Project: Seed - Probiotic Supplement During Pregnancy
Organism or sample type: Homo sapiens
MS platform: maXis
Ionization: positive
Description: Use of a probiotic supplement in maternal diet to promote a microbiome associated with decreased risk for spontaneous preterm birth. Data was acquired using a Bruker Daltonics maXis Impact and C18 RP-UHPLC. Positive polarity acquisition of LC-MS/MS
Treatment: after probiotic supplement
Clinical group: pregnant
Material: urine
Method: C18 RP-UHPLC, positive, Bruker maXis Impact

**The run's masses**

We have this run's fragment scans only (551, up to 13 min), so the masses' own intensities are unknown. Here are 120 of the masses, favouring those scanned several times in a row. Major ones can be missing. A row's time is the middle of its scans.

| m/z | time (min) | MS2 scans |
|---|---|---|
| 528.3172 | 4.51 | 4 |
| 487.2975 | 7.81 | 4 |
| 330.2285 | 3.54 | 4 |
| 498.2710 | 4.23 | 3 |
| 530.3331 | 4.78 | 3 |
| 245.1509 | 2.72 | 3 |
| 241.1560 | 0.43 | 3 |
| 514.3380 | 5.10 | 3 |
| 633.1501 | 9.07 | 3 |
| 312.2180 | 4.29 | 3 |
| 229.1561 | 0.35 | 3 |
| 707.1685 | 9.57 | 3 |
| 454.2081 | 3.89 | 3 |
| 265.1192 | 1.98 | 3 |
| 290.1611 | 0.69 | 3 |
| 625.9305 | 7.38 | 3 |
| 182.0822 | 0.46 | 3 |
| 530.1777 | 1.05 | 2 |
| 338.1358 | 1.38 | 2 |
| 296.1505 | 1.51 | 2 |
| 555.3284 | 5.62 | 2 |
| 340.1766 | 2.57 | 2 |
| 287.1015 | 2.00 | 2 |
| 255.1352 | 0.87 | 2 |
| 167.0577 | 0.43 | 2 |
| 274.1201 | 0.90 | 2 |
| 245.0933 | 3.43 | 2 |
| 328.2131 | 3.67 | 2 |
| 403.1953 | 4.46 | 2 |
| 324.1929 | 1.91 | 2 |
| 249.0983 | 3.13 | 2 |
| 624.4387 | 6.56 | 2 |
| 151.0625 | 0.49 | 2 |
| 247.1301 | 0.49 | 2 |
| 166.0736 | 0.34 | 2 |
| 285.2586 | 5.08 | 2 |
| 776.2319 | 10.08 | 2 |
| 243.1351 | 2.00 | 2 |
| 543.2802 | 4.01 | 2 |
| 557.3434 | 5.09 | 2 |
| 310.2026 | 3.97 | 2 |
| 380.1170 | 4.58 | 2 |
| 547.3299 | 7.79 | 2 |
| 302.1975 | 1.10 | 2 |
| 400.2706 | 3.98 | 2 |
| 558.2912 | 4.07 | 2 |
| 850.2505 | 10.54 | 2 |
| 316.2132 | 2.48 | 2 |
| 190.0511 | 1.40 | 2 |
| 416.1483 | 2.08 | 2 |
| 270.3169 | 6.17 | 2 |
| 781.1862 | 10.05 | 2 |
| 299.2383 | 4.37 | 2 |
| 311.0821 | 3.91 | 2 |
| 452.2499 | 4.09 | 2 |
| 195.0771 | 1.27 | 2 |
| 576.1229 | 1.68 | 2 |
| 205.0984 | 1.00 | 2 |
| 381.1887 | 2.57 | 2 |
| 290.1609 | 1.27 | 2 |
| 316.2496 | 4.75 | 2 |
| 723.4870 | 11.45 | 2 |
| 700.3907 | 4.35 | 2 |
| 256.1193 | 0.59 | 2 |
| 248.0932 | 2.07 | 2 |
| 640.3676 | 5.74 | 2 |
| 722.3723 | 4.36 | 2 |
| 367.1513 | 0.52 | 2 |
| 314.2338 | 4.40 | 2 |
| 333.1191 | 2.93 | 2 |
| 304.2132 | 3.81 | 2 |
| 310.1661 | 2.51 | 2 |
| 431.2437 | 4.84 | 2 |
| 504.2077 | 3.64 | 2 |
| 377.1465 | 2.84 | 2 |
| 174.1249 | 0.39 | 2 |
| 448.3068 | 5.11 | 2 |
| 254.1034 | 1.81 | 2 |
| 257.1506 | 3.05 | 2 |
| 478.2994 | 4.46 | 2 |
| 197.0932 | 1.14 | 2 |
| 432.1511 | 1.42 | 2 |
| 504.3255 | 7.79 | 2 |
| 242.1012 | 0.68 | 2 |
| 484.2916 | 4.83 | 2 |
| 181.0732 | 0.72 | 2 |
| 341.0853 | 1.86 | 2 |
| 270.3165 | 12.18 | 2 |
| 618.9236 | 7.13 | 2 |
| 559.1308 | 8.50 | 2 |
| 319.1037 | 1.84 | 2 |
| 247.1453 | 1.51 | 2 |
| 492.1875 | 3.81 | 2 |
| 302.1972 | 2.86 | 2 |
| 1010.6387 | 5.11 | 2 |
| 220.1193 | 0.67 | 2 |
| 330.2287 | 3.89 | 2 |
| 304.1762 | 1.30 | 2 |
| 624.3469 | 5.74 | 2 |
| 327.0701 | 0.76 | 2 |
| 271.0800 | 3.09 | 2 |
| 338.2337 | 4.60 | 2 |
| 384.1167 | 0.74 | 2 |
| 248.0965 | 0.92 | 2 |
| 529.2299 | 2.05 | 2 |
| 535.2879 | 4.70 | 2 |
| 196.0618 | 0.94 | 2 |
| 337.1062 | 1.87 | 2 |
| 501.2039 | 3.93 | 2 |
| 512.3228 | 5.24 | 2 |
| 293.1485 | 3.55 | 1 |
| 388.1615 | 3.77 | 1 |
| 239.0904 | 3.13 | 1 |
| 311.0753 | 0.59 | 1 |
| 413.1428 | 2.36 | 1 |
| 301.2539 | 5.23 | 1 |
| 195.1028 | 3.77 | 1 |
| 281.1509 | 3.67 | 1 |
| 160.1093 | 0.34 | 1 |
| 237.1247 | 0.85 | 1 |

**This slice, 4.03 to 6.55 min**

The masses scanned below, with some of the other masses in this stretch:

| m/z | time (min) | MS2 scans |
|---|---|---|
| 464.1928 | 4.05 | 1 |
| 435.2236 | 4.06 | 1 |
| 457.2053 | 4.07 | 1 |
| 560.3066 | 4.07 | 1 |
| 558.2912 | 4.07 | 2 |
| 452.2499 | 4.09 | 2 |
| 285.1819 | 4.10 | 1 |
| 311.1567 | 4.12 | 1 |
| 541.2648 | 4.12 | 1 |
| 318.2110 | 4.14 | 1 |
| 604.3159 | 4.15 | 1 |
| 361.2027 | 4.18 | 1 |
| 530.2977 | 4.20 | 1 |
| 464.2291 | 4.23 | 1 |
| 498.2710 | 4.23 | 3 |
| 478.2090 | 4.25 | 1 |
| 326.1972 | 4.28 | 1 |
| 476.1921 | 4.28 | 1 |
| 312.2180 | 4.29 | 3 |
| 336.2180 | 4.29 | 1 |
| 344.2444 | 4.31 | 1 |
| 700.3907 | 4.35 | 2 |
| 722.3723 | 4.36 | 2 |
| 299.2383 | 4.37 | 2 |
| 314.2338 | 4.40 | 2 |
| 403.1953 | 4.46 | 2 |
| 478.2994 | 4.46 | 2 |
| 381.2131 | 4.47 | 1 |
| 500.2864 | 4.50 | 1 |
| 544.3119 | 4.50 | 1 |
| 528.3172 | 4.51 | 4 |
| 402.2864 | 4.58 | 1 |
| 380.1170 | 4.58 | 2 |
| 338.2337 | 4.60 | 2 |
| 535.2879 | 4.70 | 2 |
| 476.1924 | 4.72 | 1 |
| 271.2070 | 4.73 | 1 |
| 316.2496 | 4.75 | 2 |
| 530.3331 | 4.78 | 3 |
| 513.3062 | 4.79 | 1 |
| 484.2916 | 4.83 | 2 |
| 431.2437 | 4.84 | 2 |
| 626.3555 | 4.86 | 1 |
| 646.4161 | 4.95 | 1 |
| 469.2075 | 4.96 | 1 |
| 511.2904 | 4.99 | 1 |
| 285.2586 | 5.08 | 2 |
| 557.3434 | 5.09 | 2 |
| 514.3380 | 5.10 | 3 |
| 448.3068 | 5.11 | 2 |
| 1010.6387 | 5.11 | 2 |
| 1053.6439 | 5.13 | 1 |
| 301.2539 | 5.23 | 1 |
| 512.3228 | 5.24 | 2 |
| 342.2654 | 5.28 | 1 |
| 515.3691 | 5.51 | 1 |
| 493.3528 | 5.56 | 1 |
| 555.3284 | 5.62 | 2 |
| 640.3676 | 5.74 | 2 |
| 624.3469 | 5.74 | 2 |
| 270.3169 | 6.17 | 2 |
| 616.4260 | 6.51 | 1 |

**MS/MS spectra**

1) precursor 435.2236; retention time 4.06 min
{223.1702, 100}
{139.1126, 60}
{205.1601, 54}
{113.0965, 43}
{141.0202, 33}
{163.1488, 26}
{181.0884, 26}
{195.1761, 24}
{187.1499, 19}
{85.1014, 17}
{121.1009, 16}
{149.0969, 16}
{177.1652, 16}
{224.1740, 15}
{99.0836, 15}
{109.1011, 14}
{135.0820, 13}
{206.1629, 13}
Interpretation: Ion C20H35O10+, likely [M+H]+ of C20H34O10; structure open.
Fragment ions:
85.1014 = C6H13+
109.1011 = C8H13+
113.0965 = C7H13O+
121.1009 = C9H13+
135.0820 = C9H11O+
139.1126 = C9H15O+
141.0202 = C6H5O4+
149.0969 = C10H13O+
163.1488 = C12H19+
177.1652 = C13H21+
181.0884 = C10H13O3+
187.1499 = C14H19+
195.1761 = C13H23O+
205.1601 = C14H21O+
223.1702 = C14H23O2+

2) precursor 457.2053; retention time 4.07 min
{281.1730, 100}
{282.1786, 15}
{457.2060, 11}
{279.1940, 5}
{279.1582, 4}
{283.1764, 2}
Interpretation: Elutes with scan 1, and the two masses fit one molecule, C20H34O10, as [M+H]+ there and [M+Na]+ here. So this ion is probably C20H34NaO10+.
Fragment ions:
279.1940 = C15H28NaO3+
281.1730 = C14H26NaO4+
457.2060 = precursor

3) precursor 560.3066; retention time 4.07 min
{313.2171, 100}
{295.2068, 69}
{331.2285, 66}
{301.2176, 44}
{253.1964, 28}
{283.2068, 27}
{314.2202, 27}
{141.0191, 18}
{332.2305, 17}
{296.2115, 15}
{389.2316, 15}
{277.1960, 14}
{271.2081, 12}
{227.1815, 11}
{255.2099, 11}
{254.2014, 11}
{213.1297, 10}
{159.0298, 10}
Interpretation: Tentative composition C27H46NO11+.
Fragment ions:
141.0191 = C6H5O4+
159.0298 = C6H7O5+
213.1297 = C15H17O+
227.1815 = C17H23+
253.1964 = C19H25+
271.2081 = C19H27O+
277.1960 = C21H25+
283.2068 = C20H27O+
295.2068 = C21H27O+
301.2176 = C20H29O2+
331.2285 = C21H31O3+
Candidates for C27H42O11 [M+NH4]+, with the chance of each:
CC12CCC(O)CC1CCC1C2C(O)CC2(C)C1CCC2(O)C(=O)COC1OC(C(=O)O)C(O)C(O)C1O, p=0.23
CC12CCC(OC3OC(C(=O)O)C(O)C(O)C3O)CC1CCC1C2C(O)CC2(C)C1CCC2(O)C(=O)CO, p=0.05
none of these, p=0.72

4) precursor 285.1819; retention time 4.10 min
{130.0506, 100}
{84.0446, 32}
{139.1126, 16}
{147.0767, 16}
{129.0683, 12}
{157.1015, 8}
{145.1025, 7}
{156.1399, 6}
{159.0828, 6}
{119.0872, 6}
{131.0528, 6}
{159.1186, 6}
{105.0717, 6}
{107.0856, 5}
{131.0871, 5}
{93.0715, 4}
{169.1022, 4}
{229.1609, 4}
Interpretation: Ion C14H25N2O4+, likely [M+H]+ of C14H24N2O4; structure open. Likely class: Carboxylic acids and derivatives.
Fragment ions:
84.0446 = C4H6NO+
93.0715 = C7H9+
105.0717 = C8H9+
107.0856 = C8H11+
119.0872 = C9H11+
130.0506 = C5H8NO3+
131.0871 = C10H11+
139.1126 = C9H15O+
145.1025 = C11H13+
147.0767 = C5H11N2O3+
156.1399 = C9H18NO+
157.1015 = C12H13+
159.0828 = C11H11O+
159.1186 = C12H15+
169.1022 = C13H13+

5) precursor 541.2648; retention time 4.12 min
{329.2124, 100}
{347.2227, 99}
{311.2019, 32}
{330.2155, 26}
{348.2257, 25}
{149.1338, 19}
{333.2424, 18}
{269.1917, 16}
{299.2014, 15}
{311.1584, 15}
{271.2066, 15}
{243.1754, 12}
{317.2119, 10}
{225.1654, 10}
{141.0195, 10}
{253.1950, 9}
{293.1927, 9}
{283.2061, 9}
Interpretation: Tentatively CC12CCC(OC3OC(C(=O)O)C(O)C(O)C3O)CC1CCC1C2C(=O)CC2(C)C1CCC2(O)C(=O)CO or a related isomer (C27H40O11, [M+H]+). Likely class: Steroids and steroid derivatives.
Fragment ions:
141.0195 = C6H5O4+
149.1338 = C11H17+
225.1654 = C17H21+
243.1754 = C17H23O+
269.1917 = C19H25O+
271.2066 = C19H27O+
283.2061 = C20H27O+
293.1927 = C21H25O+
299.2014 = C20H27O2+
311.2019 = C21H27O2+
317.2119 = C20H29O3+
329.2124 = C21H29O3+
347.2227 = C21H31O4+
Candidates for C27H40O11 [M+H]+, with the chance of each:
CC12CCC(OC3OC(C(=O)O)C(O)C(O)C3O)CC1CCC1C2C(=O)CC2(C)C1CCC2(O)C(=O)CO, p=0.33
CC12CCC(O)CC1CCC1C2C(=O)CC2(C)C1CCC2(O)C(=O)COC1OC(C(=O)O)C(O)C(O)C1O, p=0.23
none of these, p=0.44

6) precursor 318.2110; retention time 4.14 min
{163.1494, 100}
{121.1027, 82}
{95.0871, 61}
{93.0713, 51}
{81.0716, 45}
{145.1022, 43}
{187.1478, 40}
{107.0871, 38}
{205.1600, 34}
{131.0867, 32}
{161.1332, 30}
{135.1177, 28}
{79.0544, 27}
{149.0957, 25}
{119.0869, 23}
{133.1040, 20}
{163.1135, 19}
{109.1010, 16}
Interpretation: Tentative composition C16H32NO3S+.
Fragment ions:
79.0544 = C6H7+
81.0716 = C6H9+
93.0713 = C7H9+
95.0871 = C7H11+
107.0871 = C8H11+
109.1010 = C8H13+
119.0869 = C9H11+
121.1027 = C9H13+
131.0867 = C10H11+
135.1177 = C10H15+
145.1022 = C11H13+
161.1332 = C12H17+
163.1135 = C11H15O+
163.1494 = C12H19+
205.1600 = C14H21O+

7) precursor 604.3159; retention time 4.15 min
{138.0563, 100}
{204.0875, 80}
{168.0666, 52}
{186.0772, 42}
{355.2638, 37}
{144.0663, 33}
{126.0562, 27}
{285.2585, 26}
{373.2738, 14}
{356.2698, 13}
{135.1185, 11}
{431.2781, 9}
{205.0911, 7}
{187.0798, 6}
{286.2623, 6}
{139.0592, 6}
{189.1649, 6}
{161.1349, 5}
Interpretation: Low-mass fragments fit 161.1349 C12H17+, 144.0663 C6H10NO3+, 135.1185 C10H15+.

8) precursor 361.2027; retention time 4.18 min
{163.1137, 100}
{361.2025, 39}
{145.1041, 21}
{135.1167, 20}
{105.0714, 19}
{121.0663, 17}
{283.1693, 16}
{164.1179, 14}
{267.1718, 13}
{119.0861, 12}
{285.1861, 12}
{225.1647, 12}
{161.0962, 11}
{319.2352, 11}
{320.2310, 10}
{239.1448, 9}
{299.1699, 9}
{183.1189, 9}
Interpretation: Tentatively CC12CCC(=O)CC1=CCC1C2C(=O)CC2(C)C1CCC2(O)C(=O)CO (C21H28O5, [M+H]+).
Fragment ions:
105.0714 = C8H9+
119.0861 = C9H11+
121.0663 = C8H9O+
135.1167 = C10H15+
161.0962 = C11H13O+
163.1137 = C11H15O+
183.1189 = C14H15+
225.1647 = C17H21+
239.1448 = C17H19O+
283.1693 = C19H23O2+
285.1861 = C19H25O2+
361.2025 = precursor
Candidates, with the chance of each:
CC12CCC(=O)CC1=CCC1C2C(=O)CC2(C)C1CCC2(O)C(=O)CO as [M+H]+, p=0.58
CC12CCC(=O)CC1=CCC1C2C2CC3(C(O)O2)C(C(=O)CO)CCC13 as [M+H]+, p=0.04
CC12C(=CC(=O)CC1O)CCC1C2C(O)CC2(C)C1CCC2(O)C(=O)CO as [M+H-H2O]+, p=0.03
none of these, p=0.35

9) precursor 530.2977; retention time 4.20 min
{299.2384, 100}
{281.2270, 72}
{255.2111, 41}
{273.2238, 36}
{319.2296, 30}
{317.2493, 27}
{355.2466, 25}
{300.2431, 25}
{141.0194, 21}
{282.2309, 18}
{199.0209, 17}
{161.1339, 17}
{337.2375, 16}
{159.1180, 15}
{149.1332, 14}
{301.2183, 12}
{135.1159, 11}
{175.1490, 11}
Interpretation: Tentative composition C26H44NO10+.
Fragment ions:
141.0194 = C6H5O4+
149.1332 = C11H17+
159.1180 = C12H15+
161.1339 = C12H17+
175.1490 = C13H19+
255.2111 = C19H27+
273.2238 = C19H29O+
281.2270 = C21H29+
299.2384 = C21H31O+
301.2183 = C20H29O2+
317.2493 = C21H33O2+
319.2296 = C20H31O3+
337.2375 = C20H33O4+

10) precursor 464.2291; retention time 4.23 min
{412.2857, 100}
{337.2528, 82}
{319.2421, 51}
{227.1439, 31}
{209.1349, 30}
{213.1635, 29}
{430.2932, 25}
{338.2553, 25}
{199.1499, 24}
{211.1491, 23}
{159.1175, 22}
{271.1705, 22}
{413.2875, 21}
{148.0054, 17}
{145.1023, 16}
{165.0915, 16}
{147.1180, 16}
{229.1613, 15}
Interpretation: Low-mass fragments fit 159.1175 C12H15+, 147.1180 C11H15+, 145.1023 C11H13+.

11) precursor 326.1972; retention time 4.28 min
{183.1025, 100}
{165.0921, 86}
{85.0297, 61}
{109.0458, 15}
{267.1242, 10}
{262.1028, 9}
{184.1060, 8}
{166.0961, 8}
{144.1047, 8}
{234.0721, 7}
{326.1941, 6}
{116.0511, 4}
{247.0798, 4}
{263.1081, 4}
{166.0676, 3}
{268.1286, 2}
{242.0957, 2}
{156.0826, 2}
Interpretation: Tentative composition C17H28NO5+.
Fragment ions:
85.0297 = C4H5O2+
116.0511 = C8H6N+
165.0921 = C10H13O2+
183.1025 = C10H15O3+
267.1242 = C14H19O5+

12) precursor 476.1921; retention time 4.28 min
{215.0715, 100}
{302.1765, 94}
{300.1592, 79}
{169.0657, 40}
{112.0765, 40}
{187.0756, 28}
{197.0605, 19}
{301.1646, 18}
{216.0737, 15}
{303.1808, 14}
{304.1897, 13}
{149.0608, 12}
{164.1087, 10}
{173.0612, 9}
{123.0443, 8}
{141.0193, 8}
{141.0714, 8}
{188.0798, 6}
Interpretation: Tentative composition C24H30NO9+.
Fragment ions:
112.0765 = C6H10NO+
123.0443 = C7H7O2+
141.0193 = C6H5O4+
141.0714 = C11H9+
149.0608 = C9H9O2+
164.1087 = C10H14NO+
169.0657 = C12H9O+
173.0612 = C11H9O2+
187.0756 = C12H11O2+
197.0605 = C13H9O2+
215.0715 = C13H11O3+
300.1592 = C15H24O6+•
302.1765 = C18H24NO3+

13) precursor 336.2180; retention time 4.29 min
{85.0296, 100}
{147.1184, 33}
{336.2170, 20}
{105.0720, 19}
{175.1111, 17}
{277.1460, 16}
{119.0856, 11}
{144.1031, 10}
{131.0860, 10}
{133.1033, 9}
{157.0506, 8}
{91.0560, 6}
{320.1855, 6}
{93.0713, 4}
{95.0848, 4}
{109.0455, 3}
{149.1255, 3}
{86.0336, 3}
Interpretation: Tentatively the lipid CAR 12:4 (C19H29NO4, [M+H]+).
Fragment ions:
85.0296 = C4H5O2+
91.0560 = C7H7+
93.0713 = C7H9+
119.0856 = C9H11+
131.0860 = C10H11+
133.1033 = C10H13+
144.1031 = C7H14NO2+
147.1184 = C11H15+
157.0506 = C7H9O4+
277.1460 = C16H21O4+
336.2170 = precursor

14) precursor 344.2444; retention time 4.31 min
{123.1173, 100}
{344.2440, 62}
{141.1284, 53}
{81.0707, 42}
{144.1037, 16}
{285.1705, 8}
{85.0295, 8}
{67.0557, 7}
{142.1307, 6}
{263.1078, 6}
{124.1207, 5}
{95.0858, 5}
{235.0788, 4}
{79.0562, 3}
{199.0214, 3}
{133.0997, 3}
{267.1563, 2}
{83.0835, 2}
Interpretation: Ion C18H34NO5+, likely [M+H]+ of C18H33NO5; structure open.
Fragment ions:
67.0557 = C5H7+
81.0707 = C6H9+
85.0295 = C4H5O2+
95.0858 = C7H11+
123.1173 = C9H15+
141.1284 = C9H17O+
144.1037 = C7H14NO2+
285.1705 = C15H25O5+
344.2440 = precursor

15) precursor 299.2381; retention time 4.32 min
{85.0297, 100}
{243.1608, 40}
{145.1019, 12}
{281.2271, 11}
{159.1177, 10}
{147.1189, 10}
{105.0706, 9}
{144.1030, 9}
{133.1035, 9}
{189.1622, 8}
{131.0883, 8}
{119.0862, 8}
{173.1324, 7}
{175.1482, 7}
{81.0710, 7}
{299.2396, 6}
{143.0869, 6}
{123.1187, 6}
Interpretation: Tentative composition C21H31O+. Much of the strong signal is not assigned to this ion.

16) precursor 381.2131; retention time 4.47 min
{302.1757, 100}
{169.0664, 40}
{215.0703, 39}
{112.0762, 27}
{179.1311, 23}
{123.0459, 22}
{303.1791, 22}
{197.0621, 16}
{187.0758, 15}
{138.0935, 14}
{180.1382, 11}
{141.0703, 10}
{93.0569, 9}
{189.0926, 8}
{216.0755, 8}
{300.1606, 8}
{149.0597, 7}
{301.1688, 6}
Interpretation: Ion C17H33O9+, likely [M+H]+ of C17H32O9; structure open. Another ion of the same compound would help confirm this.
Fragment ions:
123.0459 = C7H7O2+
141.0703 = C11H9+
149.0597 = C9H9O2+
169.0664 = C12H9O+
187.0758 = C12H11O2+
189.0926 = C12H13O2+
197.0621 = C13H9O2+
301.1688 = C15H25O6+

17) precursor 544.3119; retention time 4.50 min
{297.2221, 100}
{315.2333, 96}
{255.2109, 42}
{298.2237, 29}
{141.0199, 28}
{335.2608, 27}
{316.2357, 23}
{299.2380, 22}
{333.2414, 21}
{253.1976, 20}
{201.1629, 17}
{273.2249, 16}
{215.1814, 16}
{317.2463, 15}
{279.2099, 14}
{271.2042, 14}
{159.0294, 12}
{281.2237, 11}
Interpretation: Tentative composition C27H46NO10+. A better scan would help confirm this.
Fragment ions:
141.0199 = C6H5O4+
159.0294 = C6H7O5+
215.1814 = C16H23+
253.1976 = C19H25+
255.2109 = C19H27+
273.2249 = C19H29O+
297.2221 = C21H29O+
299.2380 = C21H31O+
315.2333 = C21H31O2+
335.2608 = C21H35O3+

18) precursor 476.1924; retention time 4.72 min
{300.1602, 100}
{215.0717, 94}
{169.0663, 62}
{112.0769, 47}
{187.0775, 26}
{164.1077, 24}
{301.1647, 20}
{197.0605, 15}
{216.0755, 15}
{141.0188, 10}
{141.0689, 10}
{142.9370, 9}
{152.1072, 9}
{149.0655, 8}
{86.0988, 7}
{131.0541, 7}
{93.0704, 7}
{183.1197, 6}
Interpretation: Ion C24H30NO9+, likely [M+H]+ of C24H29NO9; structure open.
Fragment ions:
93.0704 = C7H9+
112.0769 = C6H10NO+
141.0188 = C6H5O4+
152.1072 = C9H14NO+
164.1077 = C10H14NO+
169.0663 = C12H9O+
187.0775 = C12H11O2+
197.0605 = C13H9O2+
215.0717 = C13H11O3+
300.1602 = C18H22NO3+

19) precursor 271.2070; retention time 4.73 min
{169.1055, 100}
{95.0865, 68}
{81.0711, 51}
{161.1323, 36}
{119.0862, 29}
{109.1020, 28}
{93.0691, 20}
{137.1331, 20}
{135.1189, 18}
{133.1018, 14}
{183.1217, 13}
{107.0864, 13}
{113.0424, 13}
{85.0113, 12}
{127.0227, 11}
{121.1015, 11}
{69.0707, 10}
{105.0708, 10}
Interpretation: The ion is C19H27O+.
Fragment ions:
69.0707 = C5H9+
81.0711 = C6H9+
95.0865 = C7H11+
105.0708 = C8H9+
107.0864 = C8H11+
109.1020 = C8H13+
119.0862 = C9H11+
121.1015 = C9H13+
133.1018 = C10H13+
135.1189 = C10H15+
137.1331 = C10H17+

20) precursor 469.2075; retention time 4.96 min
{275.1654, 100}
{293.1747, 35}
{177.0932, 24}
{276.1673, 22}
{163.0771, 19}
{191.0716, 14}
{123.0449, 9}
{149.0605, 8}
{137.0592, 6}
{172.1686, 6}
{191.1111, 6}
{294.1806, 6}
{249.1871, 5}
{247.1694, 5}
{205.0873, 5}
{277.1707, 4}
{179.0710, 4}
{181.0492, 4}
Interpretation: Ion C23H33O10+, likely [M+H]+ of C23H32O10; structure open.
Fragment ions:
123.0449 = C7H7O2+
149.0605 = C9H9O2+
163.0771 = C10H11O2+
177.0932 = C11H13O2+
191.0716 = C11H11O3+
205.0873 = C12H13O3+
247.1694 = C16H23O2+
249.1871 = C16H25O2+
275.1654 = C17H23O3+
Candidates for C23H32O10 [M+H]+, with the chance of each:
COc1cc(OC2OC(C(=O)O)C(O)C(O)C2O)cc2c1C(=O)OC(C)CCCCCCC2 (in silico), p=0.13
none of these, p=0.87

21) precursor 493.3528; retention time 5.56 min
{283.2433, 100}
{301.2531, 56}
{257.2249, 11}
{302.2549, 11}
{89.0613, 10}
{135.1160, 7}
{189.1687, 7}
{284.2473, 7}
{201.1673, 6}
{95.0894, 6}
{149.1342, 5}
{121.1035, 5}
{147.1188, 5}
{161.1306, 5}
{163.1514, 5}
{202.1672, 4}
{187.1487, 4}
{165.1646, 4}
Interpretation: Low-mass fragments fit 149.1342 C11H17+, 147.1188 C11H15+, 89.0613 C4H9O2+.

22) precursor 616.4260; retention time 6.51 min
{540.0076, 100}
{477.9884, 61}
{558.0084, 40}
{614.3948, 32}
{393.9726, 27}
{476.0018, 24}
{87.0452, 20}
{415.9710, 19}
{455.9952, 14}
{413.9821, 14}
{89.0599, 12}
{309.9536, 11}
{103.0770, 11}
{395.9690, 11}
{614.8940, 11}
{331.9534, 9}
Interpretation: Low-mass fragments fit 103.0770 C5H11O2+, 89.0599 C4H9O2+, 87.0452 C4H7O2+.

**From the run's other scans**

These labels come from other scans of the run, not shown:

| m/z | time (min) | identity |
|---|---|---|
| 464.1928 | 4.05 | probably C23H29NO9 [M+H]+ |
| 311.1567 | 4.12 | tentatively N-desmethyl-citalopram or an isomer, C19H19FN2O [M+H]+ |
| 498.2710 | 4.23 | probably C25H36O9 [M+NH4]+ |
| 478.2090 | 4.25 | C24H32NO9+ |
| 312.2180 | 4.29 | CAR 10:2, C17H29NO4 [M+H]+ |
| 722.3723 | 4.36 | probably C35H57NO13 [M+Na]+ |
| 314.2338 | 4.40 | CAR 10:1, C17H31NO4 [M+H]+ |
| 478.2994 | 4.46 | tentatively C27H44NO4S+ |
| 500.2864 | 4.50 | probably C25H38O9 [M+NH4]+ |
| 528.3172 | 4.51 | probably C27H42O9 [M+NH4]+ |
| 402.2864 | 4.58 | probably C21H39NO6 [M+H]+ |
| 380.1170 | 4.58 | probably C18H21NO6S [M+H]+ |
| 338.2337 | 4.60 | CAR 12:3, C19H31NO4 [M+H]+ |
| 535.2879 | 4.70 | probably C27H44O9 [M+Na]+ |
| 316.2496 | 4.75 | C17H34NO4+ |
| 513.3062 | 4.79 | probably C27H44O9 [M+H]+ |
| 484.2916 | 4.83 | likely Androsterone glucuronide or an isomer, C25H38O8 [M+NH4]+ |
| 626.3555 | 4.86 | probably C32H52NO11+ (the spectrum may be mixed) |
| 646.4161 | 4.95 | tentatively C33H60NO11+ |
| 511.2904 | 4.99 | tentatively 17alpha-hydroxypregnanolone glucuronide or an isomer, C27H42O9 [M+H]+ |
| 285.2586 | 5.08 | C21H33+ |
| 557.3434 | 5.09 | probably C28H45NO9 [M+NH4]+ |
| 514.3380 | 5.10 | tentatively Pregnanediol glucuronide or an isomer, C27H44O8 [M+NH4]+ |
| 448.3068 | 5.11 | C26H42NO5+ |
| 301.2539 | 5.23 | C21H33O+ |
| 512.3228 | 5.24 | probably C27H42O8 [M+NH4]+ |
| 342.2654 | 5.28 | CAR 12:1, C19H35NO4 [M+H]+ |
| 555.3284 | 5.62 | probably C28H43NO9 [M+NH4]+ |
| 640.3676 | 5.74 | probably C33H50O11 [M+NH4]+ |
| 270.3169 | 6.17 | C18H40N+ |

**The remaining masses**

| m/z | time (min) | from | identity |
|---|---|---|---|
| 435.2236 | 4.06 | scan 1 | probably C20H34O10 [M+H]+ |
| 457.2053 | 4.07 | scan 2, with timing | probably [M+Na]+ of the molecule that gives 435.2236 (C20H34O10) |
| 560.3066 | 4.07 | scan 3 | tentatively C27H46NO11+ |
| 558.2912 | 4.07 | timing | probably [M+NH4]+ of the molecule that gives 541.2648 (C27H40O11) |
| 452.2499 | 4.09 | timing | probably [M+NH4]+ of the molecule that gives 435.2236 (C20H34O10) |
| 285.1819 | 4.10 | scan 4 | probably C14H24N2O4 [M+H]+ |
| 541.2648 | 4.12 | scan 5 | tentatively CC12CCC(OC3OC(C(=O)O)C(O)C(O)C3O)CC1CCC1C2C(=O)CC2(C)C1CCC2(O)C(=O)CO or an isomer, C27H40O11 [M+H]+ |
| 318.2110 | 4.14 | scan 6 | tentatively C16H32NO3S+ |
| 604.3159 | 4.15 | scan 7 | not assigned |
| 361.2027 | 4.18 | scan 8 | tentatively CC12CCC(=O)CC1=CCC1C2C(=O)CC2(C)C1CCC2(O)C(=O)CO, C21H28O5 [M+H]+ |
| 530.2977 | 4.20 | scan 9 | tentatively C26H44NO10+ |
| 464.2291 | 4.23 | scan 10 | not assigned |
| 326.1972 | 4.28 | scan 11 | tentatively C17H28NO5+ |
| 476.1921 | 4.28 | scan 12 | tentatively C24H30NO9+ |
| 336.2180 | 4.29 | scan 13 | tentatively CAR 12:4, C19H29NO4 [M+H]+ |
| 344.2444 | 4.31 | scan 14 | probably C18H33NO5 [M+H]+ |
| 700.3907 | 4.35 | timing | probably [M+H]+ of the molecule that gives 722.3723 (C35H57NO13) |
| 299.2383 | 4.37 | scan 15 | tentatively C21H31O+ (the spectrum may be mixed) |
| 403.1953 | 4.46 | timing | probably [M+Na]+ of the molecule that gives 381.2131 (C17H32O9) |
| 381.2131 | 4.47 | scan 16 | probably C17H32O9 [M+H]+ |
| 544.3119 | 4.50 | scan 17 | tentatively C27H46NO10+ |
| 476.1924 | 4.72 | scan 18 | probably C24H29NO9 [M+H]+ |
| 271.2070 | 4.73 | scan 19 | C19H27O+ |
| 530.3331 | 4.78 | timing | probably [M+NH4]+ of the molecule that gives 513.3062 (C27H44O9) |
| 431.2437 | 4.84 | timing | probably [M+H-2H2O]+ of the molecule that gives 484.2916 (likely Androsterone glucuronide or an isomer) |
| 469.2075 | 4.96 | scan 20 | probably C23H32O10 [M+H]+ |
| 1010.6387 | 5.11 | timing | probably [2M+NH4]+ of the molecule that gives 514.3380 (tentatively Pregnanediol glucuronide or an isomer) |
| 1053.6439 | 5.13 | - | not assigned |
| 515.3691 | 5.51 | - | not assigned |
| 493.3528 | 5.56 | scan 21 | not assigned |
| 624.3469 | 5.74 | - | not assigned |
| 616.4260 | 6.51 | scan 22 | not assigned |

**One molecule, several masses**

- At 4.06 min, 3 masses probably come from one molecule, C20H34O10: 435.2236 [M+H]+, 457.2053 [M+Na]+ and 452.2499 [M+NH4]+.
- At 4.12 min, 2 masses probably come from one molecule, tentatively CC12CCC(OC3OC(C(=O)O)C(O)C(O)C3O)CC1CCC1C2C(=O)CC2(C)C1CCC2(O)C(=O)CO or an isomer (C27H40O11): 541.2648 [M+H]+ and 558.2912 [M+NH4]+.
- At 4.36 min, 2 masses probably come from one molecule, C35H57NO13: 722.3723 [M+Na]+ and 700.3907 [M+H]+.
- At 4.47 min, 2 masses probably come from one molecule, C17H32O9: 381.2131 [M+H]+ and 403.1953 [M+Na]+.
- At 4.79 min, 2 masses probably come from one molecule, C27H44O9: 513.3062 [M+H]+ and 530.3331 [M+NH4]+.
- At 4.83 min, 2 masses probably come from one molecule, likely Androsterone glucuronide or an isomer (C25H38O8): 484.2916 [M+NH4]+ and 431.2437 [M+H-2H2O]+.
- At 5.10 min, 2 masses probably come from one molecule, tentatively Pregnanediol glucuronide or an isomer (C27H44O8): 514.3380 [M+NH4]+ and 1010.6387 [2M+NH4]+.